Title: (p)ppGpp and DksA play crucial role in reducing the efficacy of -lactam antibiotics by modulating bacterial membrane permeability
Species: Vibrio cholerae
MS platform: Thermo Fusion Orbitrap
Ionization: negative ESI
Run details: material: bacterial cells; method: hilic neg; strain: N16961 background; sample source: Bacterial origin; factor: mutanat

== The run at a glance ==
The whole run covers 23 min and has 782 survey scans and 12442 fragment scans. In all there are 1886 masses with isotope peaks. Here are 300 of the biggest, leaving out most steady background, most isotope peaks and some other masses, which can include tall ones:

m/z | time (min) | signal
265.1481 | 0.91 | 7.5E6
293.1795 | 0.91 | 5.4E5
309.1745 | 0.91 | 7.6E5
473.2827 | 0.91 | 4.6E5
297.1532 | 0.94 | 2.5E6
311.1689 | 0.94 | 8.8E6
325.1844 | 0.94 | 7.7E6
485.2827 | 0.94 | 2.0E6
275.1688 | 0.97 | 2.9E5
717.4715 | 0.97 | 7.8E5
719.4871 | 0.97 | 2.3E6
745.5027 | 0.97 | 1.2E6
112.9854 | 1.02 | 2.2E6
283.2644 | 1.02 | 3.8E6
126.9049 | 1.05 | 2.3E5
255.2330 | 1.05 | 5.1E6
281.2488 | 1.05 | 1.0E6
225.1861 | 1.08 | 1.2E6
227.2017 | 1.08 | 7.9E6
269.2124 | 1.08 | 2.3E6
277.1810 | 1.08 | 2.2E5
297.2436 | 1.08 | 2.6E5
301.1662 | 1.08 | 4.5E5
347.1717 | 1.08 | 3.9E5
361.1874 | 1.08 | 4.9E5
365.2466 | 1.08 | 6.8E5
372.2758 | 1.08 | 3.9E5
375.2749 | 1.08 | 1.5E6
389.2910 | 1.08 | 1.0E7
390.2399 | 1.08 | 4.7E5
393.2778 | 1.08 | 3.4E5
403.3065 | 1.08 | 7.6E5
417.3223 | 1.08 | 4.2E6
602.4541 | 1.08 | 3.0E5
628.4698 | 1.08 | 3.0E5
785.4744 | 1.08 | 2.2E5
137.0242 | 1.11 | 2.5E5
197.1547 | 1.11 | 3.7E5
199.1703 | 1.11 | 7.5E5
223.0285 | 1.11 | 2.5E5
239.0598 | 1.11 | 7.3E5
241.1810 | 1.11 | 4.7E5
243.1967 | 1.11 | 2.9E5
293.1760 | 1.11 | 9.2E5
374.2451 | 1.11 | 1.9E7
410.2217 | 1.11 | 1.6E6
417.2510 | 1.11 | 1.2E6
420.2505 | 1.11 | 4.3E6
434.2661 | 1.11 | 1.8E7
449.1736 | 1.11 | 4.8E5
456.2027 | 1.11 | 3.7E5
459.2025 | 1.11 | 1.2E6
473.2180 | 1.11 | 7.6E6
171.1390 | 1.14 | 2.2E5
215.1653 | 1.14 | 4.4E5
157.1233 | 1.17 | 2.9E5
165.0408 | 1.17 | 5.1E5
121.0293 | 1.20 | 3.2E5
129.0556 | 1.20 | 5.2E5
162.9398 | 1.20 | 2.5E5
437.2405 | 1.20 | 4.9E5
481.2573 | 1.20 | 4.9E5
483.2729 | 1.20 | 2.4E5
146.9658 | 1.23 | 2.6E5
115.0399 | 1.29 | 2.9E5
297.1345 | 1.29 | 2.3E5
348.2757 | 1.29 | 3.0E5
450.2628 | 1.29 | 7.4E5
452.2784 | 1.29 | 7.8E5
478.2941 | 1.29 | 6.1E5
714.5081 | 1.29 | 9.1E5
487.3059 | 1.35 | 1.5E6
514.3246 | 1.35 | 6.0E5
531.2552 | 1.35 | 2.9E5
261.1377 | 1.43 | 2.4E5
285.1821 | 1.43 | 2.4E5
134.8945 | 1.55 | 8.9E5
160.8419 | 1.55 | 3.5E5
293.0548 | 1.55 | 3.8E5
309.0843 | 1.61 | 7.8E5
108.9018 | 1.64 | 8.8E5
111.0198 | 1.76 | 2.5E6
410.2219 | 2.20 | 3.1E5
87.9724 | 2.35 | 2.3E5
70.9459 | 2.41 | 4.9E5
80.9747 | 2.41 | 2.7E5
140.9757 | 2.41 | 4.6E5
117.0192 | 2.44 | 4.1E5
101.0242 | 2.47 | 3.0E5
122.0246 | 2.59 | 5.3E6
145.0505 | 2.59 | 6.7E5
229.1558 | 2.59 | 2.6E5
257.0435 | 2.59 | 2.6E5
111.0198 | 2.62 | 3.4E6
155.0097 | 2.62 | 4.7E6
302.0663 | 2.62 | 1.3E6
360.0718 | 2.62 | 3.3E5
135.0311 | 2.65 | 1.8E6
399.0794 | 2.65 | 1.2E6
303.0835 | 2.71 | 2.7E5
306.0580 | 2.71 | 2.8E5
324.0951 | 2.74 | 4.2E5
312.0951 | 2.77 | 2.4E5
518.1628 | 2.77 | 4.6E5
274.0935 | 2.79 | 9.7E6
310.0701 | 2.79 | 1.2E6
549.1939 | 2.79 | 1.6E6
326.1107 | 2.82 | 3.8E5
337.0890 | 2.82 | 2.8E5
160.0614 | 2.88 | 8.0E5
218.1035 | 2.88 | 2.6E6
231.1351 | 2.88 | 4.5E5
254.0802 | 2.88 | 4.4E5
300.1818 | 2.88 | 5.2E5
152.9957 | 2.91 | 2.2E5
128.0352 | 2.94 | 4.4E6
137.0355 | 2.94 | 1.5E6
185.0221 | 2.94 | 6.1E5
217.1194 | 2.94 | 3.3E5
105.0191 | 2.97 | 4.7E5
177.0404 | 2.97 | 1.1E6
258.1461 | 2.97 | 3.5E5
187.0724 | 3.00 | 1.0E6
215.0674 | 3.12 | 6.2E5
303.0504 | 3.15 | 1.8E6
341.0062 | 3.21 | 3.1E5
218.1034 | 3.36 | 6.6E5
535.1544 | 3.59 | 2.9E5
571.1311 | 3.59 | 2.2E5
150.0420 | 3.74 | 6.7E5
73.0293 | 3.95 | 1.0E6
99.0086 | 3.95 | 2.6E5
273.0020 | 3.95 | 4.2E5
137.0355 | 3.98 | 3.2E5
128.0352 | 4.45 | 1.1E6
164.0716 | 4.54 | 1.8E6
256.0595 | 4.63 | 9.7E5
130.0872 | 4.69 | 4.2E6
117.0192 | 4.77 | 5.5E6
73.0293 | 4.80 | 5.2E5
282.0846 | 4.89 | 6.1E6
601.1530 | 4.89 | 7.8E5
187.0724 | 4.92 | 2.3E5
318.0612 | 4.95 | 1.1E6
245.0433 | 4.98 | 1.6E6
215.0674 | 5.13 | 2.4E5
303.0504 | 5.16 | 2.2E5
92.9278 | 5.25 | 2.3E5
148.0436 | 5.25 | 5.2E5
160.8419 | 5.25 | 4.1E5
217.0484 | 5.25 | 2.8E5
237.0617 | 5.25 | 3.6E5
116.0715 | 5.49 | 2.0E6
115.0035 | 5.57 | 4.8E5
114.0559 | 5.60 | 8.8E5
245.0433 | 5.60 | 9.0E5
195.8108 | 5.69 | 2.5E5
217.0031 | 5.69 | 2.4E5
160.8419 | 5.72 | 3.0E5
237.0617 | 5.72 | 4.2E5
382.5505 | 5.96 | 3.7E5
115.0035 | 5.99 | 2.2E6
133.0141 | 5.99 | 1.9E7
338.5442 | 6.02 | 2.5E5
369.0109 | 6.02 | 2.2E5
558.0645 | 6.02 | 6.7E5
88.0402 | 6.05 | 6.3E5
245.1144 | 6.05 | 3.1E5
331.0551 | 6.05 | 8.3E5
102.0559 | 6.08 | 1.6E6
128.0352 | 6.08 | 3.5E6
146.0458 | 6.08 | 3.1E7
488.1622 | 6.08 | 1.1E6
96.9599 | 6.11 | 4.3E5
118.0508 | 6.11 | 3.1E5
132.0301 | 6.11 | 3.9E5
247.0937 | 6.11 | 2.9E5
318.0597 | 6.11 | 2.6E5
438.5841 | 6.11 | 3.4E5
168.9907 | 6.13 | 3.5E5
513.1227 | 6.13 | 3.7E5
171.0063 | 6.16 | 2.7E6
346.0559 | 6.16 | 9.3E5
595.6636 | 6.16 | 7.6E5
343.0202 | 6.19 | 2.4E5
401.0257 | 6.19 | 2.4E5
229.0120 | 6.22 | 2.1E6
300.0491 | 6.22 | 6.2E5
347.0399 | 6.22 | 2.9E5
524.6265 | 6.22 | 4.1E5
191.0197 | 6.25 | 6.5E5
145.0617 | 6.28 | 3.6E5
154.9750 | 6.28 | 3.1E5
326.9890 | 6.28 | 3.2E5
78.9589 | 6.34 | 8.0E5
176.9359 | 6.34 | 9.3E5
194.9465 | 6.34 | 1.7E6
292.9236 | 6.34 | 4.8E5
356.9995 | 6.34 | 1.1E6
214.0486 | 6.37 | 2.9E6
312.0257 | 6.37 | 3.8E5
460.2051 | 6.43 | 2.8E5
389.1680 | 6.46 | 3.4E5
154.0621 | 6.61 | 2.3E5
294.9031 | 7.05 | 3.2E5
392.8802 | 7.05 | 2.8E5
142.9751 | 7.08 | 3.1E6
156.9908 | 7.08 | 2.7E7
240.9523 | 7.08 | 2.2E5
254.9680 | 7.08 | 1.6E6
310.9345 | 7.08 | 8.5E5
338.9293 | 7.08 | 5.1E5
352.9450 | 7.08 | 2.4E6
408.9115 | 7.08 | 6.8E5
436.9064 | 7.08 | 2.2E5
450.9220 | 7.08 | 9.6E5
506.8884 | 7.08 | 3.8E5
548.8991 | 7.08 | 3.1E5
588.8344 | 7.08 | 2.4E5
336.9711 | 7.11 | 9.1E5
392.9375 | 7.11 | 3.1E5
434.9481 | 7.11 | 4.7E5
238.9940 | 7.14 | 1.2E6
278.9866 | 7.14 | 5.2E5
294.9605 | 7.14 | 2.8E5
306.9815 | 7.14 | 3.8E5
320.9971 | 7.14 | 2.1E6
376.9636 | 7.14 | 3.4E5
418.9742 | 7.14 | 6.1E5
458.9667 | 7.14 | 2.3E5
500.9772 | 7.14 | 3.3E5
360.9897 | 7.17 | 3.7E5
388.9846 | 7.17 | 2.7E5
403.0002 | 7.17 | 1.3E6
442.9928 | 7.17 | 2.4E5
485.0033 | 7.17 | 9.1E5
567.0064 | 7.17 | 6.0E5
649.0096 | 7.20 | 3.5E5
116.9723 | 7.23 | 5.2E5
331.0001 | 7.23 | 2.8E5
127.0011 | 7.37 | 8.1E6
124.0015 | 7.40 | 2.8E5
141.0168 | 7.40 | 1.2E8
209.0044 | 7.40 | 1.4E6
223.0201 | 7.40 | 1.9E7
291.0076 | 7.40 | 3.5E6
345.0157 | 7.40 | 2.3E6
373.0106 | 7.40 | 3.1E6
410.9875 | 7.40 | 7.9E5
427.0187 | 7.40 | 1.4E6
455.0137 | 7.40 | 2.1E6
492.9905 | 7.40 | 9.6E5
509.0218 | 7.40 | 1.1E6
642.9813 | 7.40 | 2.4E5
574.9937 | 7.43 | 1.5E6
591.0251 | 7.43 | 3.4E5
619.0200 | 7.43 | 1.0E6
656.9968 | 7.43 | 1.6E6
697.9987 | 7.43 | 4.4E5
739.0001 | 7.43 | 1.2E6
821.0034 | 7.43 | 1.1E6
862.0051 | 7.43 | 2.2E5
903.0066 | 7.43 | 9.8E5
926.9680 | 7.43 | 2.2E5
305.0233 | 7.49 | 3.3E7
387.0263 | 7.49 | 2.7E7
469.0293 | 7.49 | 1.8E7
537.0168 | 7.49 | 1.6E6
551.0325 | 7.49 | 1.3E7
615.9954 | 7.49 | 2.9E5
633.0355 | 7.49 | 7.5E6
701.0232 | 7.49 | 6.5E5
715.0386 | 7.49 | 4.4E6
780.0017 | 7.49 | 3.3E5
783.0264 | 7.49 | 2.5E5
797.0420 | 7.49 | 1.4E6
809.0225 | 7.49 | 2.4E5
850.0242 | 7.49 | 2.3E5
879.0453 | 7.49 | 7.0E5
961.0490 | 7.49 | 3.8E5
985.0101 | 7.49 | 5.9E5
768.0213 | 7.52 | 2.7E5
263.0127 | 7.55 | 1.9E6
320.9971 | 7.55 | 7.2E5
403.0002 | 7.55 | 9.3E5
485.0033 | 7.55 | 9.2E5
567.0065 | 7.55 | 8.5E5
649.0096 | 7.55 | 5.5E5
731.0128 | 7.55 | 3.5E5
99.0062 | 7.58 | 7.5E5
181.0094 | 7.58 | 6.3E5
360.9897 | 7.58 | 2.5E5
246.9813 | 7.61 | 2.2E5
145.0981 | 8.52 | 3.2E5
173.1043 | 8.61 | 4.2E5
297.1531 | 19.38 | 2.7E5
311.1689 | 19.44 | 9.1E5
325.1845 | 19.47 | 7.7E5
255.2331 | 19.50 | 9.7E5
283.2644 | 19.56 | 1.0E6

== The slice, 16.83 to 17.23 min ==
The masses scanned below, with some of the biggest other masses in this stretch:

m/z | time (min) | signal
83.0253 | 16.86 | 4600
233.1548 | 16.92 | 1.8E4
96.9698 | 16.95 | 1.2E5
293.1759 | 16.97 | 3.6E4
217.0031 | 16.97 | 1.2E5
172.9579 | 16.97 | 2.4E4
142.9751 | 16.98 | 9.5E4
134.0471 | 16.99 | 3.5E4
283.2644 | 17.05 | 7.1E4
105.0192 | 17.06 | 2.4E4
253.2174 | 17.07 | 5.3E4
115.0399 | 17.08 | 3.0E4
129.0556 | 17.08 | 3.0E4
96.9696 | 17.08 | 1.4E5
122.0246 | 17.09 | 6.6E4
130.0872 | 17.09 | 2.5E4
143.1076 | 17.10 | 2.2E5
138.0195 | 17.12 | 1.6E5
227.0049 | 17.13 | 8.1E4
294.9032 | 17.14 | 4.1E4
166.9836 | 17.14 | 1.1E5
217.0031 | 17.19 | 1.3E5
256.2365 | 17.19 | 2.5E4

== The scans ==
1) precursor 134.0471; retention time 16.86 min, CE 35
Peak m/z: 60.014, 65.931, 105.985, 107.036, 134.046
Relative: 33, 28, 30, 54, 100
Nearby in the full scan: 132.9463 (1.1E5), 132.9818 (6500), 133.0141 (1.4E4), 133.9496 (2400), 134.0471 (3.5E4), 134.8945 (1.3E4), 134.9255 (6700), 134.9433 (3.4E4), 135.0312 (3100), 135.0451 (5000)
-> Composition C5H4N5-; not identified further.

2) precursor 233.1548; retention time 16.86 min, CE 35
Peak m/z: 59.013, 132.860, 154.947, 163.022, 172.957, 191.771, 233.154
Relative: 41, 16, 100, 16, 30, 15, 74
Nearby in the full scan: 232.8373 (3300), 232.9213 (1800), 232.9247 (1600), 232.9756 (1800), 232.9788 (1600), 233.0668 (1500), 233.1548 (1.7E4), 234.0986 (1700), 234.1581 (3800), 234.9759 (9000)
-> Best ion formula, uncertain: C15H21O2-. This scan alone may not settle the call. Much of the strong signal is not assigned to this ion.

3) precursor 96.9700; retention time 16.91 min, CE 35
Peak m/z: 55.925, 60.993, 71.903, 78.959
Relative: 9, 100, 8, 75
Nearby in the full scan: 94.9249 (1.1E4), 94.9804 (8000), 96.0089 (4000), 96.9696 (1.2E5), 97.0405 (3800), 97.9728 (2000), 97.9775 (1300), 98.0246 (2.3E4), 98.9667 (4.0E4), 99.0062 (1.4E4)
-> Best ion formula, uncertain: CH2ClO3-. (p = 0.72).
Assigned peaks: 60.993 CHO3- loss of HCl | 78.959 CClO2- loss of H2O
Possible structures (probability): chloromethanetriol, OC(O)(O)Cl as [M-H]-, p=0.26 | Carbonic acid, O=C(O)O as [M+Cl]-, p=0.09 | something else, p=0.65

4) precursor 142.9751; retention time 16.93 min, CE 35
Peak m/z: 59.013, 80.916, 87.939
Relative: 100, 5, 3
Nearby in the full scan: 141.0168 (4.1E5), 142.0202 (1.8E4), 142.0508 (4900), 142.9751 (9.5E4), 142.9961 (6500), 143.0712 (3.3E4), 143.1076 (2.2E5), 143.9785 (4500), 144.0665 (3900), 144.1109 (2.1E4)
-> Best ion formula, uncertain: C2H4ClO5-. This ion alone may not settle the call. (p = 0.70) The spectrum may be mixed.

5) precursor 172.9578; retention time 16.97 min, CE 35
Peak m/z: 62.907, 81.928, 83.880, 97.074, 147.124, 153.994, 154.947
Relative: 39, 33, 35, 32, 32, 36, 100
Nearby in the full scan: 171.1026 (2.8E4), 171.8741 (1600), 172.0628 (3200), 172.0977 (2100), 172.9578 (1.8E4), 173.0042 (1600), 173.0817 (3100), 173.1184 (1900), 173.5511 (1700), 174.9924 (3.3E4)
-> Reads as inorganic or metal-containing ion. (p = 0.65)

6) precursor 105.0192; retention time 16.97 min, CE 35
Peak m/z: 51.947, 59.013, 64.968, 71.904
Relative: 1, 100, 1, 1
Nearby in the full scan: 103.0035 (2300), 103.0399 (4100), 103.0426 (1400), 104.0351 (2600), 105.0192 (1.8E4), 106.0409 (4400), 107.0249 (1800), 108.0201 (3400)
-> Best ion formula, uncertain: C3H5O4-. (p = 0.89).
Assigned peaks: 59.013 C2H3O2- loss of CH2O2

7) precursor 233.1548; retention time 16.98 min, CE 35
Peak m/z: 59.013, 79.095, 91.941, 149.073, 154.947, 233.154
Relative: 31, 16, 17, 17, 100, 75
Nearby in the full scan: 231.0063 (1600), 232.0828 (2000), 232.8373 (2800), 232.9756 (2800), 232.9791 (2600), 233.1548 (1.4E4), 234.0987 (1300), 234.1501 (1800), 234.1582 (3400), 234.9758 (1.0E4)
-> Best ion formula, uncertain: C15H21O2-. Much of the strong signal is not assigned to this ion.

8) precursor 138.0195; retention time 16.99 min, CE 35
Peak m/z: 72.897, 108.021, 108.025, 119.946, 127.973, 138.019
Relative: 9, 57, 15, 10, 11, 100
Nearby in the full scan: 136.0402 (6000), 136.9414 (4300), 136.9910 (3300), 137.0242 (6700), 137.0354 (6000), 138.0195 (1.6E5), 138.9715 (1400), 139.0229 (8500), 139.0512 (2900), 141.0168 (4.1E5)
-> Likely formula C6H5NO3 ([M-H]-, ion C6H4NO3-).

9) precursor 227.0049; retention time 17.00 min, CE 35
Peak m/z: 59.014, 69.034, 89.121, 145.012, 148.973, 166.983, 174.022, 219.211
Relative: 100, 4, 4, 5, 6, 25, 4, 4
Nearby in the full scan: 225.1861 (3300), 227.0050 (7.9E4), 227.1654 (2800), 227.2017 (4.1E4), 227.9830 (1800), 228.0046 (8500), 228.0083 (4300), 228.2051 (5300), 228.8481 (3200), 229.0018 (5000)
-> Candidate ion formulas, none certain: C6H11O5S2-, score 0.52. Top candidate: [M-H]- of C6H12O5S2. If C6H11O5S2-: assigned ions: 166.983 C4H7O3S2-, 148.973 C4H5O2S2-, 69.034 C4H5O-, 59.014 C2H3O2-. Losses from the precursor: C2H4O2 to 166.983.

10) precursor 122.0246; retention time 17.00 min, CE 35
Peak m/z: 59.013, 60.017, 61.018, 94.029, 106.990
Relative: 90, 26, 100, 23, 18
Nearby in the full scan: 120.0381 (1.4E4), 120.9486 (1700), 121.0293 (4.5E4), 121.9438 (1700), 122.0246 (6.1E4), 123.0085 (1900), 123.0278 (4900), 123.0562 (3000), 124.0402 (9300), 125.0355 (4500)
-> Likely formula C6H5NO2 ([M-H]-, ion C6H4NO2-).

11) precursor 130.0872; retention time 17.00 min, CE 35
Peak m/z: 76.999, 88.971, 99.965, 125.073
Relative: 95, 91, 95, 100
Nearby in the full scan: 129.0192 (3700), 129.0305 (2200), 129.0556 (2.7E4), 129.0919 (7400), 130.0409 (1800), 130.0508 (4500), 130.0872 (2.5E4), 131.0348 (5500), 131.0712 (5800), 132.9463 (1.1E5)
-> Best ion formula, uncertain: C6H12NO2-. Much of the strong signal is not assigned to this ion.

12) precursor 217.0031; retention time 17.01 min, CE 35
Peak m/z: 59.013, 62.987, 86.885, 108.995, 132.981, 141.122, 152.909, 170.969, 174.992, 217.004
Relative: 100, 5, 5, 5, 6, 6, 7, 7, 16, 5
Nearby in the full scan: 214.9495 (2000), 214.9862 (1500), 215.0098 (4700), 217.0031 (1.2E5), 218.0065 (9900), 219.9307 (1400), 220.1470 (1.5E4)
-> Candidate ion formulas, none certain: C4H11O6P2-, score 0.10. Losses from the precursor: C2H2O to 174.992.

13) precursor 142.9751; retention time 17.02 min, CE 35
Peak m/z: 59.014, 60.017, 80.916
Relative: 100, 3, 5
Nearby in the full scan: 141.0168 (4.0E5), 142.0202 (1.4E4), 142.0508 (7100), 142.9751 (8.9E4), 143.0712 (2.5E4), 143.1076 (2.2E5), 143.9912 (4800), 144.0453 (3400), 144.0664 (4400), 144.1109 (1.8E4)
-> Best ion formula, uncertain: C2H4ClO5-. This ion alone may not settle the call. (p = 0.77) The spectrum may be mixed.

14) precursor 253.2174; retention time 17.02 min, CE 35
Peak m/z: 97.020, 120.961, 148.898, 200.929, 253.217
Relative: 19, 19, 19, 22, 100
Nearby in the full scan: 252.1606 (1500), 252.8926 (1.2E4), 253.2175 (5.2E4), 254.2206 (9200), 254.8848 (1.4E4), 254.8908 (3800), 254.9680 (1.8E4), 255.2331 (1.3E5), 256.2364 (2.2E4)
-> Best ion formula, uncertain: C16H29O2-.

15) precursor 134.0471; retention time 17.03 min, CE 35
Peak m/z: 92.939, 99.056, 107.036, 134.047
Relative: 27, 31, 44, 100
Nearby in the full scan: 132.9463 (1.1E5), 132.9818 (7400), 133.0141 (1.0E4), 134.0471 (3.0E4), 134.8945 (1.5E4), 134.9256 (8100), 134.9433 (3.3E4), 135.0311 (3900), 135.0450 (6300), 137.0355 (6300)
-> Composition C5H4N5-; not identified further.

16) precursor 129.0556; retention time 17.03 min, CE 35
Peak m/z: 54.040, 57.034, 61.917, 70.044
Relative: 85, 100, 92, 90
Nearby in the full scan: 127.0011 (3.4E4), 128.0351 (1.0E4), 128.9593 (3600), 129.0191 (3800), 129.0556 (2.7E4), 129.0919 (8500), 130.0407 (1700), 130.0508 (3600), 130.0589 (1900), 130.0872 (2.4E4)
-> Composition C6H9O3-; not identified further. Much of the strong signal is not assigned to this ion.

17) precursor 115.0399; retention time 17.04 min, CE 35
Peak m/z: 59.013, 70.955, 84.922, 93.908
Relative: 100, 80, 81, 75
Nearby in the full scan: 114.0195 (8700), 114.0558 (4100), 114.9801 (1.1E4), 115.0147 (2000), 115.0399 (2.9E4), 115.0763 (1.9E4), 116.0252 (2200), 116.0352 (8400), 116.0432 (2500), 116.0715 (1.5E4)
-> Best ion formula, uncertain: C5H7O3-. Much of the strong signal is not assigned to this ion. The spectrum may be mixed.

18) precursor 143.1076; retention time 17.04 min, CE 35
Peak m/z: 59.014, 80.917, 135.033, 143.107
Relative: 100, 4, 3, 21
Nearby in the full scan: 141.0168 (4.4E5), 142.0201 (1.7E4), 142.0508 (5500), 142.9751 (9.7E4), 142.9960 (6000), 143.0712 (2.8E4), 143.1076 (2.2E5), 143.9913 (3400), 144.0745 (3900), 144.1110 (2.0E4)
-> Likely formula C8H16O2 ([M-H]-, ion C8H15O2-). (p = 0.83).
Assigned peaks: 59.014 C2H3O2- loss of C6H12 | 143.107 C8H15O2- precursor
Possible structures for C8H16O2 [M-H]- (probability): Hexyl acetate, CCCCCCOC(C)=O, p=0.25 | something else, p=0.75

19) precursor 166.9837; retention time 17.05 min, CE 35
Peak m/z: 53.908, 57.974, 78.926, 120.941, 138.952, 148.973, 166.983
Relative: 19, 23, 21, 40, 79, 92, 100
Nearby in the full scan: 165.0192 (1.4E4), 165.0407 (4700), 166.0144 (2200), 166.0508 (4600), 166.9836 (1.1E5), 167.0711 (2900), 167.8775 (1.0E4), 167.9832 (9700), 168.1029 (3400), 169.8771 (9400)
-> Losses from the precursor: H2O to 148.973, C2H4 to 138.952, C2H6O to 120.941.

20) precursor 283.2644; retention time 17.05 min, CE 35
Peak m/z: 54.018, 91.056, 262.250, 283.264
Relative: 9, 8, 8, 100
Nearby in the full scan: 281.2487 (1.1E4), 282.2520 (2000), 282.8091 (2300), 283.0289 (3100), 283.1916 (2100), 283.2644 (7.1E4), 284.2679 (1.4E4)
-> Best ion formula, uncertain: C18H35O2-.

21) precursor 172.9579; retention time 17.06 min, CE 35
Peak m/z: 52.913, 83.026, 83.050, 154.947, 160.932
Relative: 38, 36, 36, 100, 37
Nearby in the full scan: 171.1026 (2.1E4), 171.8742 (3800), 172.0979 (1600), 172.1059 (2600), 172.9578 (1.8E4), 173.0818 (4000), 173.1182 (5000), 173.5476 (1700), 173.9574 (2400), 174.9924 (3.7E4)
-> Reads as inorganic or metal-containing ion. (p = 0.65)

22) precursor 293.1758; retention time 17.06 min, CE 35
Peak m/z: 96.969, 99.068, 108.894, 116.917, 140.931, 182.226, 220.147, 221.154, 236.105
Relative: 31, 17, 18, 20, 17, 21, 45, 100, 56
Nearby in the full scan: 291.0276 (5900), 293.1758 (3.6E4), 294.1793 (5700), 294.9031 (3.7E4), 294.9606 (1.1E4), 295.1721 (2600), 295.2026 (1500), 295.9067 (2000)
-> Composition C17H25O4-; not identified further. This scan alone may not settle the call. (p = 0.98).
Assigned peaks: 220.147 C14H20O2-• | 221.154 C14H21O2- loss of C3H4O2 | 236.105 C13H16O4-•

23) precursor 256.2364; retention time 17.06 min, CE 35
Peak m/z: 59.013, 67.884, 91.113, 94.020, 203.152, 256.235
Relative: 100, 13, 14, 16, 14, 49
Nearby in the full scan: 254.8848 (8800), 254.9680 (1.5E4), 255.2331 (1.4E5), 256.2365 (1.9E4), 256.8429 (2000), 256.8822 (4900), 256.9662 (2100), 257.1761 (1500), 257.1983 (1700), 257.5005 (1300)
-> Likely formula C16H32O2 ([M-H]-, ion C16H31O2-). The selected precursor is its M+1 isotope peak. (p = 0.86)

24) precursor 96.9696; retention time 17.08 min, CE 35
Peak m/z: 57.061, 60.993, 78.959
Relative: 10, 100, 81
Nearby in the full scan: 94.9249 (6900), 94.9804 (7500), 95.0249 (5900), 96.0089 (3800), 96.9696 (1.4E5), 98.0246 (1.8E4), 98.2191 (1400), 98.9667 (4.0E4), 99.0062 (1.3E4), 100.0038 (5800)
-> Likely formula CH3ClO3 ([M-H]-, ion CH2ClO3-). This scan alone may not settle the call. (p = 0.82).
Assigned peaks: 60.993 CHO3- loss of HCl | 78.959 CClO2- loss of H2O
Possible structures (probability): chloromethanetriol, OC(O)(O)Cl as [M-H]-, p=0.28 | Carbonic acid, O=C(O)O as [M+Cl]-, p=0.08 | something else, p=0.64

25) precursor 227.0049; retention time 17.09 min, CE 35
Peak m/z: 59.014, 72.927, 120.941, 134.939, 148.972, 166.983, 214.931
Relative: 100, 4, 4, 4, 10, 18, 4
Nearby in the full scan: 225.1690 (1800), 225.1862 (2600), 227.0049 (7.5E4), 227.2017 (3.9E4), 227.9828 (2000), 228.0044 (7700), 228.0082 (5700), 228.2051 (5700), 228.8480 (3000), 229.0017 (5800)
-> Candidate ion formulas, none certain: C6H11O5S2-, score 0.61. Top candidate: [M-H]- of C6H12O5S2. If C6H11O5S2-: assigned product ions: 166.983 C4H7O3S2-, 148.972 C4H5O2S2-, 59.014 C2H3O2-. Losses from the precursor: C2H4O2 to 166.983.

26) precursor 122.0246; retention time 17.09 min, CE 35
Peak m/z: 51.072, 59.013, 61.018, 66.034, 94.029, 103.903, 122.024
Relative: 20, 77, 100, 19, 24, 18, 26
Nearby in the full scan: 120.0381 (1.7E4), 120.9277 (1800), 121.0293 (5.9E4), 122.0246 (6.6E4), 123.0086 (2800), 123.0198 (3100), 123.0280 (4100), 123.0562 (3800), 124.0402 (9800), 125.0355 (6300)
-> Best ion formula, uncertain: C6H4NO2-. This scan alone may not settle the call.

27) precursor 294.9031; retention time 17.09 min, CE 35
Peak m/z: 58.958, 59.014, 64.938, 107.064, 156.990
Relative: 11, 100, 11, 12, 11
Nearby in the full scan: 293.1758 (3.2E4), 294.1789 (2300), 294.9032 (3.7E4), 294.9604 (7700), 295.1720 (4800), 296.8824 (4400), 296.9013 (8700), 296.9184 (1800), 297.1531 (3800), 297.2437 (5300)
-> Probably not a sample metabolite as such: salt cluster ion, C4H6O8ClK2-. This scan alone may not settle the call. (p = 0.95)

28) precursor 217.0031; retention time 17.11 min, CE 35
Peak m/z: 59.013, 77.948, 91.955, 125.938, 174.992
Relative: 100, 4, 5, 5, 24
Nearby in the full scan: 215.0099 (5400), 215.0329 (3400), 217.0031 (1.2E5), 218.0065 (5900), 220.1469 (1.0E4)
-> Candidate ion formulas, none certain: C4H11O6P2-, score 0.21. Losses from the precursor: C2H2O to 174.992.

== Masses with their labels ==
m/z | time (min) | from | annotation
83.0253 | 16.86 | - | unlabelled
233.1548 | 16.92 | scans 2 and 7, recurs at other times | tentatively C15H21O2- (the spectrum may be mixed) (perhaps background, or a peak's tail)
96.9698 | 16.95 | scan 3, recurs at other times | tentatively CH2ClO3- (perhaps background, or a peak's tail)
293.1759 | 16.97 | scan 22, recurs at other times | probably C17H25O4- (perhaps background, or a peak's tail)
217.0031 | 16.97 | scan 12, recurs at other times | unlabelled (perhaps background, or a peak's tail)
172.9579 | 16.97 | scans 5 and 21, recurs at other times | probably an inorganic or metal-containing ion (perhaps background, or a peak's tail)
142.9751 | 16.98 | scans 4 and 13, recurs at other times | tentatively C2H4ClO5- (the spectrum may be mixed) (perhaps background, or a peak's tail)
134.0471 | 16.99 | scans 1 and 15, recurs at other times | probably C5H4N5- (perhaps background, or a peak's tail)
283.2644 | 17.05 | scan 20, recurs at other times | tentatively C18H35O2- (perhaps background, or a peak's tail)
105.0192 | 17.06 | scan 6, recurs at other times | tentatively C3H5O4- (perhaps background, or a peak's tail)
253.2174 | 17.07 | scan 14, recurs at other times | tentatively C16H29O2- (perhaps background, or a peak's tail)
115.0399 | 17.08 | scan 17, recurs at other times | tentatively C5H7O3- (the spectrum may be mixed) (perhaps background, or a peak's tail)
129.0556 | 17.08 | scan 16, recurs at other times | probably C6H9O3- (the spectrum may be mixed) (perhaps background, or a peak's tail)
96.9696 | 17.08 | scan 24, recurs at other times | probably CH3ClO3 [M-H]- (perhaps background, or a peak's tail)
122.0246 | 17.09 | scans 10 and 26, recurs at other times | probably C6H5NO2 [M-H]- (perhaps background, or a peak's tail)
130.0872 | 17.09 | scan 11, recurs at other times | tentatively C6H12NO2- (the spectrum may be mixed) (perhaps background, or a peak's tail)
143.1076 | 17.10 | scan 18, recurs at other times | probably C8H16O2 [M-H]- (perhaps background, or a peak's tail)
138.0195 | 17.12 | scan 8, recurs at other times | probably C6H5NO3 [M-H]- (perhaps background, or a peak's tail)
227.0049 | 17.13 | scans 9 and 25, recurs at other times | unlabelled (perhaps background, or a peak's tail)
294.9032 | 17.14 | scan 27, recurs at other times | probably a salt cluster ion (perhaps background, or a peak's tail)
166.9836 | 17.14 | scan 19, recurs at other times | unlabelled (perhaps background, or a peak's tail)
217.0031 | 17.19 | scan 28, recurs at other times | unlabelled (perhaps background, or a peak's tail)
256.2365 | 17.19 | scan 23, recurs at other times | perhaps an isotope peak of C16H31O2- (perhaps background, or a peak's tail)